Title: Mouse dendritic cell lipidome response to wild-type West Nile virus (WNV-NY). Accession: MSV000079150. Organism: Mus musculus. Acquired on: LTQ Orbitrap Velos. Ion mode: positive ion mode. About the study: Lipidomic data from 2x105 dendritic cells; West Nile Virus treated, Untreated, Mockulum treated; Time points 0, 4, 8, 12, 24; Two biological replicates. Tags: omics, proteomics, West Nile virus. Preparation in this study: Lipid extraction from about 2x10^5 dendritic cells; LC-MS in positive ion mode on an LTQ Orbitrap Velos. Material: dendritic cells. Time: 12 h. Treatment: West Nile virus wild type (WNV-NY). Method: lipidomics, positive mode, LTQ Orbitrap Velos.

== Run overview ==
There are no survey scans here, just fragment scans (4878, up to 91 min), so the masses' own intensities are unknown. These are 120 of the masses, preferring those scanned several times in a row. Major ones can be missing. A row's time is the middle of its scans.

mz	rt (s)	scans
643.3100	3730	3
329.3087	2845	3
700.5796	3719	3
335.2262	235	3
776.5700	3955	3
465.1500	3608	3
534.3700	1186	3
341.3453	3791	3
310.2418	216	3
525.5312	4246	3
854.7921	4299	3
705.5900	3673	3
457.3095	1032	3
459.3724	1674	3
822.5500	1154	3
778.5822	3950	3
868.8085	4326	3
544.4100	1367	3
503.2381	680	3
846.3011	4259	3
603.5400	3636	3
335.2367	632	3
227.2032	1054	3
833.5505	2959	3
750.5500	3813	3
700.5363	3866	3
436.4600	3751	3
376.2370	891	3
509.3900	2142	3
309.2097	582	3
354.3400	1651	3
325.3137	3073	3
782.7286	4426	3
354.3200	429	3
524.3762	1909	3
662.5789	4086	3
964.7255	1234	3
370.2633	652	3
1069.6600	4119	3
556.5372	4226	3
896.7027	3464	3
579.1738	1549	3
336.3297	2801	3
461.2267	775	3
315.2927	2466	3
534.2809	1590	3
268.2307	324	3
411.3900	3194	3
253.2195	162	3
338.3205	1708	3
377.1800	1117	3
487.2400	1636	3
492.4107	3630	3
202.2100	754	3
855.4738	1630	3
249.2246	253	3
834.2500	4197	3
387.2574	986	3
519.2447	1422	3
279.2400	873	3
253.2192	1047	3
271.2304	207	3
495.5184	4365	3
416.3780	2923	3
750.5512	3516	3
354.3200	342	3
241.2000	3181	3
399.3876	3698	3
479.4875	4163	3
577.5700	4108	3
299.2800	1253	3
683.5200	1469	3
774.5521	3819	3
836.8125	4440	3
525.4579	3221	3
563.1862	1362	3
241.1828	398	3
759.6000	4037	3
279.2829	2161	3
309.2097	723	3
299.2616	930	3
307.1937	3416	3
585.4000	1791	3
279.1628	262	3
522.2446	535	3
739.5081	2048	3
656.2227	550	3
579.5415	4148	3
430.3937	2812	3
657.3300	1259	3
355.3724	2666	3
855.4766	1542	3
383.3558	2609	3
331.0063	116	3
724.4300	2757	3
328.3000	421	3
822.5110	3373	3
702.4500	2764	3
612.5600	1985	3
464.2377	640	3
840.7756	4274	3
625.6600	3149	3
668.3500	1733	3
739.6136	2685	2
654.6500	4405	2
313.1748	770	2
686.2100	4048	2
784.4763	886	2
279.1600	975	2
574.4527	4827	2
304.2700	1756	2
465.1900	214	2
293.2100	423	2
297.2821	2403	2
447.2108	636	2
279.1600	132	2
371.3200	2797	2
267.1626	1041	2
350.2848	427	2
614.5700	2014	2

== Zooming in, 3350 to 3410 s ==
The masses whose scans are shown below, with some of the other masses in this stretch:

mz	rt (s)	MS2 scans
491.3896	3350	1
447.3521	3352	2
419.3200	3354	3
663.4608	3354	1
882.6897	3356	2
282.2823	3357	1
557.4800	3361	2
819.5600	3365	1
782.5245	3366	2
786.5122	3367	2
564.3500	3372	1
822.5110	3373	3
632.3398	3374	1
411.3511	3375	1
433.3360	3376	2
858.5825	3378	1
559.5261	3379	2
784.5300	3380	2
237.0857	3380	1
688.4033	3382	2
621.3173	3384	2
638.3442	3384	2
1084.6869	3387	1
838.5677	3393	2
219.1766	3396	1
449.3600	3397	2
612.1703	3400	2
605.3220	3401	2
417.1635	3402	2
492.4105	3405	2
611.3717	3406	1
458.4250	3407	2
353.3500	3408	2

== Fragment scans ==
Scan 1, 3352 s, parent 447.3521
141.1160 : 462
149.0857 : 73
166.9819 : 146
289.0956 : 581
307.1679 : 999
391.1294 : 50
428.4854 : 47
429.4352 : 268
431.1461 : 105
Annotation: Tentative composition C28H47O4+. A better scan would help confirm this. Some main peaks are unassigned, so the spectrum may be mixed.

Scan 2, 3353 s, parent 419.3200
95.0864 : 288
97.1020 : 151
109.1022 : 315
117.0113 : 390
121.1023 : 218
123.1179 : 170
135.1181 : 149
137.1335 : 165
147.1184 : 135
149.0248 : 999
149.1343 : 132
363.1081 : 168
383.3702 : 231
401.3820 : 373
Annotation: Tentative composition C26H43O4+. Confidence 0.57.
Fragment ions:
  95.0864: C7H11+
  97.1020: C7H13+
  109.1022: C8H13+
  121.1023: C9H13+
  123.1179: C9H15+
  135.1181: C10H15+
  137.1335: C10H17+
  147.1184: C11H15+
  149.0248: C8H5O3+
  149.1343: C11H17+

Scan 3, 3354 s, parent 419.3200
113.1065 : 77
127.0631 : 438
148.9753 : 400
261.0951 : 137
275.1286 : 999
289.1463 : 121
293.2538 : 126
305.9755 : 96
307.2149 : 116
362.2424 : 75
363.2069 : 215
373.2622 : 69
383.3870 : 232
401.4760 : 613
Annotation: Tentative composition C26H43O4+. A better scan would help confirm this. Some main peaks are unassigned, so the spectrum may be mixed.

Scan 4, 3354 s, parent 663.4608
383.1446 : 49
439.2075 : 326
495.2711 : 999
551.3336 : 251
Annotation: Likely Tris(2,4-di-tert-butylphenyl)phosphate, CC(C)(C)c1ccc(OP(=O)(Oc2ccc(C(C)(C)C)cc2C(C)(C)C)Oc2ccc(C(C)(C)C)cc2C(C)(C)C)c(C(C)(C)C)c1 or a close isomer (C42H63O4P, [M+H]+). Confidence 0.85.
Fragment ions:
  383.1446: C22H24O4P+
  439.2075: C26H32O4P+
  495.2711: C30H40O4P+
  551.3336: C34H48O4P+
Chance of each structure for C42H63O4P [M+H]+:
  Tris(2,4-di-tert-butylphenyl)phosphate, CC(C)(C)c1ccc(OP(=O)(Oc2ccc(C(C)(C)C)cc2C(C)(C)C)Oc2ccc(C(C)(C)C)cc2C(C)(C)C)c(C(C)(C)C)c1 0.37
  tris(3,5-ditert-butylphenyl) phosphate, CC(C)(C)c1cc(OP(=O)(Oc2cc(C(C)(C)C)cc(C(C)(C)C)c2)Oc2cc(C(C)(C)C)cc(C(C)(C)C)c2)cc(C(C)(C)C)c1 0.04
  not listed 0.59

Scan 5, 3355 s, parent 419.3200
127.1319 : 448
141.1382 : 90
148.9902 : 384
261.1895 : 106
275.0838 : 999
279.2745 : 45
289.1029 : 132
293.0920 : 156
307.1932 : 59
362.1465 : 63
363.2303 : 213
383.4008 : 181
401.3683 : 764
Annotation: Tentative composition C26H43O4+. A better scan would help confirm this. Some main peaks are unassigned, so the spectrum may be mixed.

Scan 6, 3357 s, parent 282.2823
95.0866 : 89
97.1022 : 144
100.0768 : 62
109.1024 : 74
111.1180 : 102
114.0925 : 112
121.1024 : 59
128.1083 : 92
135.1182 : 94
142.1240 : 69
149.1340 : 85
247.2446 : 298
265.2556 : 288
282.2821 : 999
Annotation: A weak lead: FA 18:1 amide, C18H35NO, [M+H]+. Confidence 0.53.
Fragment ions:
  95.0866: C7H11+
  97.1022: C7H13+
  100.0768: C5H10NO+
  109.1024: C8H13+
  111.1180: C8H15+
  114.0925: C6H12NO+
  121.1024: C9H13+
  128.1083: C7H14NO+
  135.1182: C10H15+
  142.1240: C8H16NO+
  149.1340: C11H17+
  247.2446: C18H31+
  265.2556: C18H33O+
  282.2821: C18H36NO+ (precursor)

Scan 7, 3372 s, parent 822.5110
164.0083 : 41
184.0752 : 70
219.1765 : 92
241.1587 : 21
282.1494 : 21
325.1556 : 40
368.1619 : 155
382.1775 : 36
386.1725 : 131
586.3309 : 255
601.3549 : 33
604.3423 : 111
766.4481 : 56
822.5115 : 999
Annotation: Ion C48H69N3NaO7+, likely [M+Na]+ of C48H69N3O7; structure open. Confidence 0.89.
Fragment ions:
  164.0083: C4H3N3NaO3+
  766.4481: C44H61N3NaO7+
  822.5115: C48H69N3NaO7+ (precursor)
Chance of each structure for C48H69N3O7 [M+Na]+:
  CC(C)(C)c1cc(Cn2c(=O)n(Cc3cc(C(C)(C)C)c(O)c(C(C)(C)C)c3)c(=O)n(Cc3cc(C(C)(C)C)c(O)c(C(C)(C)CO)c3)c2=O)cc(C(C)(C)C)c1O (in silico) 0.07
  CC(C)(C)c1cc(Cn2c(=O)n(Cc3cc(C(C)(C)C)c(O)c(C(C)(C)C)c3)c(=O)n(C(O)c3cc(C(C)(C)C)c(O)c(C(C)(C)C)c3)c2=O)cc(C(C)(C)C)c1O (in silico) 0.04
  CC(C)(C)c1cc(Cn2c(=O)n(Cc3cc(C(C)(C)C)c(O)c(C(C)(C)C)c3)c(=O)n(Cc3cc(C(C)(C)C)c(O)c(C(C)(C)C)c3O)c2=O)cc(C(C)(C)C)c1O (in silico) 0.04
  not listed 0.85

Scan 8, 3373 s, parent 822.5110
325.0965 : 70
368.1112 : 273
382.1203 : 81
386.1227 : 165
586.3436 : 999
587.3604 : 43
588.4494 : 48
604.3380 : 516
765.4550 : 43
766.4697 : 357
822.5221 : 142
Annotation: Ion C48H69N3NaO7+, likely [M+Na]+ of C48H69N3O7; structure open. A better scan would help confirm this. Confidence 0.83.
Fragment ions:
  325.0965: C19H14N2NaO2+
  586.3436: C37H45N3NaO2+
  765.4550: C45H62N2NaO7+
Chance of each structure for C48H69N3O7 [M+Na]+:
  CC(C)(C)c1cc(Cn2c(=O)n(Cc3cc(C(C)(C)C)c(O)c(C(C)(C)C)c3)c(=O)n(Cc3cc(C(C)(C)C)c(O)c(C(C)(C)CO)c3)c2=O)cc(C(C)(C)C)c1O (in silico) 0.05
  CC(C)(C)c1cc(Cn2c(=O)n(Cc3cc(C(C)(C)C)c(O)c(C(C)(C)C)c3)c(=O)n(C(O)c3cc(C(C)(C)C)c(O)c(C(C)(C)C)c3)c2=O)cc(C(C)(C)C)c1O (in silico) 0.03
  CC(C)(C)c1cc(Cn2c(=O)n(Cc3cc(C(C)(C)C)c(O)c(C(C)(C)C)c3)c(=O)n(Cc3cc(C(C)(C)C)c(O)c(C(C)(C)C)c3O)c2=O)cc(C(C)(C)C)c1O (in silico) 0.03
  not listed 0.89

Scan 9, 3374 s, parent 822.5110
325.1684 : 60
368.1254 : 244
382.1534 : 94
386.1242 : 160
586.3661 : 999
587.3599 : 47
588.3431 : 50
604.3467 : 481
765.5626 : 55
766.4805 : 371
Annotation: Ion C48H69N3NaO7+, likely [M+Na]+ of C48H69N3O7; structure open. A better scan would help confirm this. Confidence 0.83.
Chance of each structure for C48H69N3O7 [M+Na]+:
  CC(C)(C)c1cc(Cn2c(=O)n(Cc3cc(C(C)(C)C)c(O)c(C(C)(C)C)c3)c(=O)n(Cc3cc(C(C)(C)C)c(O)c(C(C)(C)CO)c3)c2=O)cc(C(C)(C)C)c1O (in silico) 0.05
  CC(C)(C)c1cc(Cn2c(=O)n(Cc3cc(C(C)(C)C)c(O)c(C(C)(C)C)c3)c(=O)n(C(O)c3cc(C(C)(C)C)c(O)c(C(C)(C)C)c3)c2=O)cc(C(C)(C)C)c1O (in silico) 0.03
  CC(C)(C)c1cc(Cn2c(=O)n(Cc3cc(C(C)(C)C)c(O)c(C(C)(C)C)c3)c(=O)n(Cc3cc(C(C)(C)C)c(O)c(C(C)(C)C)c3O)c2=O)cc(C(C)(C)C)c1O (in silico) 0.03
  not listed 0.89

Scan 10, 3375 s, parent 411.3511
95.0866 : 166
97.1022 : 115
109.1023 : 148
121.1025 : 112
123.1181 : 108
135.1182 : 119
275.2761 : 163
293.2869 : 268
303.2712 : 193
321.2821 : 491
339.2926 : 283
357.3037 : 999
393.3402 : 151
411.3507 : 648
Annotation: Tentative composition C25H47O4+. Confidence 0.74.
Fragment ions:
  95.0866: C7H11+
  97.1022: C7H13+
  109.1023: C8H13+
  121.1025: C9H13+
  123.1181: C9H15+
  135.1182: C10H15+
  275.2761: C20H35+
  293.2869: C20H37O+
  321.2821: C21H37O2+
  339.2926: C21H39O3+
  357.3037: C21H41O4+
  393.3402: C25H45O3+
  411.3507: C25H47O4+ (precursor)

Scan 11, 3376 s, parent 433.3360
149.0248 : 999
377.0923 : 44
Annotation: Tentative composition C25H46NaO4+. Another ion of the same compound would help confirm this. Some main peaks are unassigned, so the spectrum may be mixed.

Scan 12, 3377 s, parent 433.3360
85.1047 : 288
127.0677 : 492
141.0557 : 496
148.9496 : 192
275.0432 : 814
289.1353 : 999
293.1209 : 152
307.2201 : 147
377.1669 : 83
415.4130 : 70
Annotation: Tentative composition C25H46NaO4+. Another ion of the same compound would help confirm this. Some main peaks are unassigned, so the spectrum may be mixed.

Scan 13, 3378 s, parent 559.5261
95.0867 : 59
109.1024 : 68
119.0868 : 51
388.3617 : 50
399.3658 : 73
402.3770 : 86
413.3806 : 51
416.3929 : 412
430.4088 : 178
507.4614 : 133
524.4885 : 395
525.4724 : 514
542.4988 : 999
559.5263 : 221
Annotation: Tentative composition C36H67N2O2+. Confidence 0.81.
Fragment ions:
  95.0867: C7H11+
  109.1024: C8H13+
  119.0868: C9H11+
  388.3617: C26H46NO+
  399.3658: C28H47O+
  402.3770: C27H48NO+
  413.3806: C29H49O+
  416.3929: C28H50NO+
  430.4088: C29H52NO+
  524.4885: C36H62NO+
  542.4988: C36H64NO2+
  559.5263: C36H67N2O2+ (precursor)

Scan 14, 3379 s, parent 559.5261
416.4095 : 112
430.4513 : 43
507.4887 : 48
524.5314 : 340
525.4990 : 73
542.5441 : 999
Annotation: Tentative composition C36H67N2O2+. A better scan would help confirm this. Some main peaks are unassigned, so the spectrum may be mixed.

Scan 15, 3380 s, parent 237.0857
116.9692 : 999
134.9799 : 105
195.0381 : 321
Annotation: Reads as calcium adduct ion (CaC8H21O3S+). Confidence 0.93.

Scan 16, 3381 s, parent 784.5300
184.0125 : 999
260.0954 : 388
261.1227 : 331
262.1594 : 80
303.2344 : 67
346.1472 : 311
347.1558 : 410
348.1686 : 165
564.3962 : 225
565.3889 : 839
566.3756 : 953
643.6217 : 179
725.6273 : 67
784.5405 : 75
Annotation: Tentative composition C48H70N3O6+. Another ion of the same compound would help confirm this. Confidence 0.57.
Fragment ions:
  260.0954: C14H14NO4+
  784.5405: C48H70N3O6+ (precursor)

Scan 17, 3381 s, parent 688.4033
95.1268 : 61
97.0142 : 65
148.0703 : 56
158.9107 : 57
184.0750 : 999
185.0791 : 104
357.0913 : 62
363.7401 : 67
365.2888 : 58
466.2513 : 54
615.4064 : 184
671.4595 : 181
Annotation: Level 3: PC 30:9 | C38H58NO8P | [M+H]+.
Fragment ions:
  184.0750: C5H15NO4P+

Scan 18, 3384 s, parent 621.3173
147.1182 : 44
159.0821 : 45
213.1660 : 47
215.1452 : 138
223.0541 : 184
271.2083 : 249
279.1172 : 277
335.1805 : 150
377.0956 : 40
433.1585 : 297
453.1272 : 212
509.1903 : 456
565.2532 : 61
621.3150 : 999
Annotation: Ion C33H51O7P2+, likely [M+H]+ of C33H50O7P2; structure open. Confidence 0.96. Likely class: Benzene and substituted derivatives.
Fragment ions:
  147.1182: C11H15+
  159.0821: C11H11O+
  213.1660: C16H21+
  215.1452: C15H19O+
  271.2083: C19H27O+
  377.0956: C15H23O7P2+
  433.1585: C19H31O7P2+
  453.1272: C21H27O7P2+
  509.1903: C25H35O7P2+
  565.2532: C29H43O7P2+
  621.3150: C33H51O7P2+ (precursor)

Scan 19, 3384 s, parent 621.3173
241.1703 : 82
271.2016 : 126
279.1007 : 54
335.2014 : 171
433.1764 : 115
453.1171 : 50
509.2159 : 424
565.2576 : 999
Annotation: Ion C33H51O7P2+, likely [M+H]+ of C33H50O7P2; structure open. Confidence 0.89. Likely class: Benzene and substituted derivatives. A better scan would help confirm this.
Fragment ions:
  433.1764: C23H31O4P2+
  565.2576: C29H43O7P2+
Chance of each structure for C33H50O7P2 [M+H]+:
  CC(C)(C)c1ccc(OP2OCC3(CO2)COP(=O)(Oc2ccc(C(C)(C)C)cc2C(C)(C)C)OC3)c(C(C)(C)C)c1 0.29
  CC(C)(C)c1ccc(OP2(=O)OCC3(CO2)COP(=O)(c2ccc(C(C)(C)C)cc2C(C)(C)C)OC3)c(C(C)(C)C)c1 (in silico) 0.03
  not listed 0.68

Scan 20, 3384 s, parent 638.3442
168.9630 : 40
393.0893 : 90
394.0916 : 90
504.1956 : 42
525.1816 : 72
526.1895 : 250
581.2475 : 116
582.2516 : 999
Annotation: The ion is C33H54NO7P2+. Another ion of the same compound would help confirm this. Some main peaks are unassigned, so the spectrum may be mixed.

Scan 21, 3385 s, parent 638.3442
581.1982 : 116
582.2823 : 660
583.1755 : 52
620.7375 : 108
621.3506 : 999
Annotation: Tentative composition C33H54NO7P2+. Another ion of the same compound would help confirm this. Some main peaks are unassigned, so the spectrum may be mixed.

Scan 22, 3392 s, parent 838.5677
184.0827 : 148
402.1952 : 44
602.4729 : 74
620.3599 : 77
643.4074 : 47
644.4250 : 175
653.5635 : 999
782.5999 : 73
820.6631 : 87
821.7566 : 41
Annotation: Lipid: PS 40:5 (C46H80NO10P, [M+H]+).
Fragment ions:
  184.0827: C5H14NO6+
  620.3599: C30H55NO10P+
  643.4074: C34H60O9P+

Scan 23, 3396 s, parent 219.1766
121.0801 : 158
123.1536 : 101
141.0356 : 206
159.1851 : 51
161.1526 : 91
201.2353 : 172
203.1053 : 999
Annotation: Tentative composition C15H23O+. A better scan would help confirm this. Some main peaks are unassigned, so the spectrum may be mixed.

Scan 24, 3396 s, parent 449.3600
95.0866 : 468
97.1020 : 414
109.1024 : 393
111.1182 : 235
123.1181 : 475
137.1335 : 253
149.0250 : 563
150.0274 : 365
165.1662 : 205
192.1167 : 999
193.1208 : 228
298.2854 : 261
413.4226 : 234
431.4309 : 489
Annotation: Small ions: 165.1662 C12H21+, 111.1182 C8H15+, 97.1020 C7H13+.

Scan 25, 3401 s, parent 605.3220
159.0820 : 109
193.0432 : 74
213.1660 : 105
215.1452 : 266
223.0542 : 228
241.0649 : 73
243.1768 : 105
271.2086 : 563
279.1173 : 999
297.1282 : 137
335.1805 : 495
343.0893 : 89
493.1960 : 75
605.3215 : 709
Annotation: Bis (2,4-di-tert-butylphenyl) pentaerythritol diphosphite, CC(C)(C)c1ccc(OP2OCC3(CO2)COP(Oc2ccc(C(C)(C)C)cc2C(C)(C)C)OC3)c(C(C)(C)C)c1 or a close isomer (C33H50O6P2, [M+H]+). Confidence 0.91. Likely class: Benzene and substituted derivatives.
Fragment ions:
  159.0820: C11H11O+
  213.1660: C16H21+
  215.1452: C15H19O+
  243.1768: C17H23O+
  271.2086: C19H27O+
  343.0893: C15H21O5P2+
  493.1960: C25H35O6P2+
  605.3215: C33H51O6P2+ (precursor)
Chance of each structure for C33H50O6P2 [M+H]+:
  Bis (2,4-di-tert-butylphenyl) pentaerythritol diphosphite, CC(C)(C)c1ccc(OP2OCC3(CO2)COP(Oc2ccc(C(C)(C)C)cc2C(C)(C)C)OC3)c(C(C)(C)C)c1 0.41
  not listed 0.59

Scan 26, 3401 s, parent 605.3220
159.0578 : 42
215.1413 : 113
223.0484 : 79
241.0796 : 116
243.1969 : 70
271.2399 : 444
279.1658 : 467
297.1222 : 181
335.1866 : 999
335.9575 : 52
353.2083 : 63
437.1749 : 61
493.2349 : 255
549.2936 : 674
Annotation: The ion is C33H51O6P2+. A better scan would help confirm this. Confidence 0.97.
Fragment ions:
  243.1969: C14H27O3+
  493.2349: C26H39O5P2+
  549.2936: C30H47O5P2+

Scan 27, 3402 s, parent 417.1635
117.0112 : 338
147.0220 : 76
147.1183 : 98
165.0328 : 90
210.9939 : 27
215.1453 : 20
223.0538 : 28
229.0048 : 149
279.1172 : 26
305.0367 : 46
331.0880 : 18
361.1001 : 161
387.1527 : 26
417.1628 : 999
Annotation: Tentatively CC(C)(C)c1ccc(OP2OCC3(COP(O)OC3)CO2)c(C(C)(C)C)c1 or a related isomer (C19H30O6P2, [M+H]+). Confidence 0.52.
Fragment ions:
  147.0220: C5H8O3P+
  147.1183: C11H15+
  210.9939: C5H9O5P2+
  215.1453: C15H19O+
  305.0367: C11H15O6P2+
  331.0880: C14H21O5P2+
  361.1001: C15H23O6P2+
  387.1527: C18H29O5P2+
  417.1628: C19H31O6P2+ (precursor)
Chance of each structure for C19H30O6P2 [M+H]+:
  CC(C)(C)c1ccc(OP2OCC3(COP(O)OC3)CO2)c(C(C)(C)C)c1 0.35
  CC(C)(C)c1cccc(C(C)(C)C)c1OP1OCC2(COP(O)OC2)CO1 (in silico) 0.03
  not listed 0.62

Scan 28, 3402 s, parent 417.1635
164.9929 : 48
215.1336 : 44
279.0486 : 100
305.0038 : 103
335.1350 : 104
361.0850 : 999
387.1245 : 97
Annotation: The ion is C19H31O6P2+. A better scan would help confirm this. Some main peaks are unassigned, so the spectrum may be mixed.

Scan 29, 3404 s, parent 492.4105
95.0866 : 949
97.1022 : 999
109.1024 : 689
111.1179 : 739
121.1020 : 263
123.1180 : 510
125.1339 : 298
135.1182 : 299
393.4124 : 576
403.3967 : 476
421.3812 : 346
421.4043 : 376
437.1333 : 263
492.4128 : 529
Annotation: Small ions: 125.1339 C9H17+, 111.1179 C8H15+, 97.1022 C7H13+. Formula candidates: C30H54NO4+, score 0.32.

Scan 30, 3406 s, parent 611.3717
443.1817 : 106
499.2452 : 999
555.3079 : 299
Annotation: Tentative composition C40H52O3P+. Confidence 0.66. Likely class: Benzene and substituted derivatives.
Fragment ions:
  443.1817: C28H28O3P+
  499.2452: C32H36O3P+
  555.3079: C36H44O3P+
Chance of each structure for C40H51O3P [M+H]+:
  CC(C)(C)c1ccc(OP(Oc2ccc(-c3ccccc3)cc2)Oc2ccc(C(C)(C)C)cc2C(C)(C)C)c(C(C)(C)C)c1 (in silico) 0.10
  not listed 0.90

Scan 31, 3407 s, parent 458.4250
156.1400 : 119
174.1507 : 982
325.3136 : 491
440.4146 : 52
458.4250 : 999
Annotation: Ion C27H56NO4+, likely [M+H]+ of C27H55NO4; structure open. Confidence 0.86. Likely class: Fatty Acyls. A better scan would help confirm this.
Fragment ions:
  156.1400: C9H18NO+
  174.1507: C9H20NO2+
  325.3136: C21H41O2+
  440.4146: C27H54NO3+
  458.4250: C27H56NO4+ (precursor)

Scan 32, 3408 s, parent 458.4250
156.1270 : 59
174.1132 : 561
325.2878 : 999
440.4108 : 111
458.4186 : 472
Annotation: The ion is C27H56NO4+. A better scan would help confirm this.

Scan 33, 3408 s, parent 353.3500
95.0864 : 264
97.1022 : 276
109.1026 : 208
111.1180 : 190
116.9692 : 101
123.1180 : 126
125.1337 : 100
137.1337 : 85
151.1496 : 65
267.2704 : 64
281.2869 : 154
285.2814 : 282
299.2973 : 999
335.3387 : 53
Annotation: Small ions: 125.1337 C9H17+, 111.1180 C8H15+, 97.1022 C7H13+.

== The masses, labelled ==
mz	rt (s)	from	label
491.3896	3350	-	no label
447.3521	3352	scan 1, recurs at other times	tentatively C28H47O4+ (the spectrum may be mixed) (perhaps background, or a peak's tail)
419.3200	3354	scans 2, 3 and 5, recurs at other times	tentatively C26H43O4+ (perhaps background, or a peak's tail)
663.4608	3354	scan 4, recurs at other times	likely Tris(2,4-di-tert-butylphenyl)phosphate or an isomer, C42H63O4P [M+H]+, usually a lab contaminant (perhaps background, or a peak's tail)
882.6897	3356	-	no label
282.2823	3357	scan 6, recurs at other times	tentatively FA 18:1 amide, C18H35NO [M+H]+, usually a lab contaminant (perhaps background, or a peak's tail)
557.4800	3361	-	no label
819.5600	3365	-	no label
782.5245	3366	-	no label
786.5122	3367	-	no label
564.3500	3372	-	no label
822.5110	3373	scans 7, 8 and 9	probably C48H69N3O7 [M+Na]+
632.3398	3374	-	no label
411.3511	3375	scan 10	tentatively C25H47O4+
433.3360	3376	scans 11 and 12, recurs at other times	tentatively C25H46NaO4+ (the spectrum may be mixed) (perhaps background, or a peak's tail)
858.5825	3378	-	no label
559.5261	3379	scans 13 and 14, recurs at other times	tentatively C36H67N2O2+ (perhaps background, or a peak's tail)
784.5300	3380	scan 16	tentatively C48H70N3O6+
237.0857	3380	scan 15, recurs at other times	probably a calcium adduct ion (perhaps background, or a peak's tail)
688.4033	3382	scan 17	PC 30:9, C38H58NO8P [M+H]+
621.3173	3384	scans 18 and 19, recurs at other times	probably C33H50O7P2 [M+H]+ (perhaps background, or a peak's tail)
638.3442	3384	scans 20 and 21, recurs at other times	probably C33H54NO7P2+ (the spectrum may be mixed) (perhaps background, or a peak's tail)
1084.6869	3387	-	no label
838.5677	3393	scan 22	PS 40:5, C46H80NO10P [M+H]+
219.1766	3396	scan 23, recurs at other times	tentatively C15H23O+ (the spectrum may be mixed) (perhaps background, or a peak's tail)
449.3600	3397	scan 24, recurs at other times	no label (perhaps background, or a peak's tail)
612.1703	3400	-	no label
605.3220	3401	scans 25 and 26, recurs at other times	Bis (2,4-di-tert-butylphenyl) pentaerythritol diphosphite or an isomer, C33H50O6P2 [M+H]+, usually a lab contaminant (perhaps background, or a peak's tail)
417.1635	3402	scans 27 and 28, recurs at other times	tentatively CC(C)(C)c1ccc(OP2OCC3(COP(O)OC3)CO2)c(C(C)(C)C)c1 or an isomer, C19H30O6P2 [M+H]+, usually a lab contaminant (perhaps background, or a peak's tail)
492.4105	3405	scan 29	no label
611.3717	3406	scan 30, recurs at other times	tentatively C40H52O3P+ (perhaps background, or a peak's tail)
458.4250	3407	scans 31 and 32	probably C27H55NO4 [M+H]+
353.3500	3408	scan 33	no label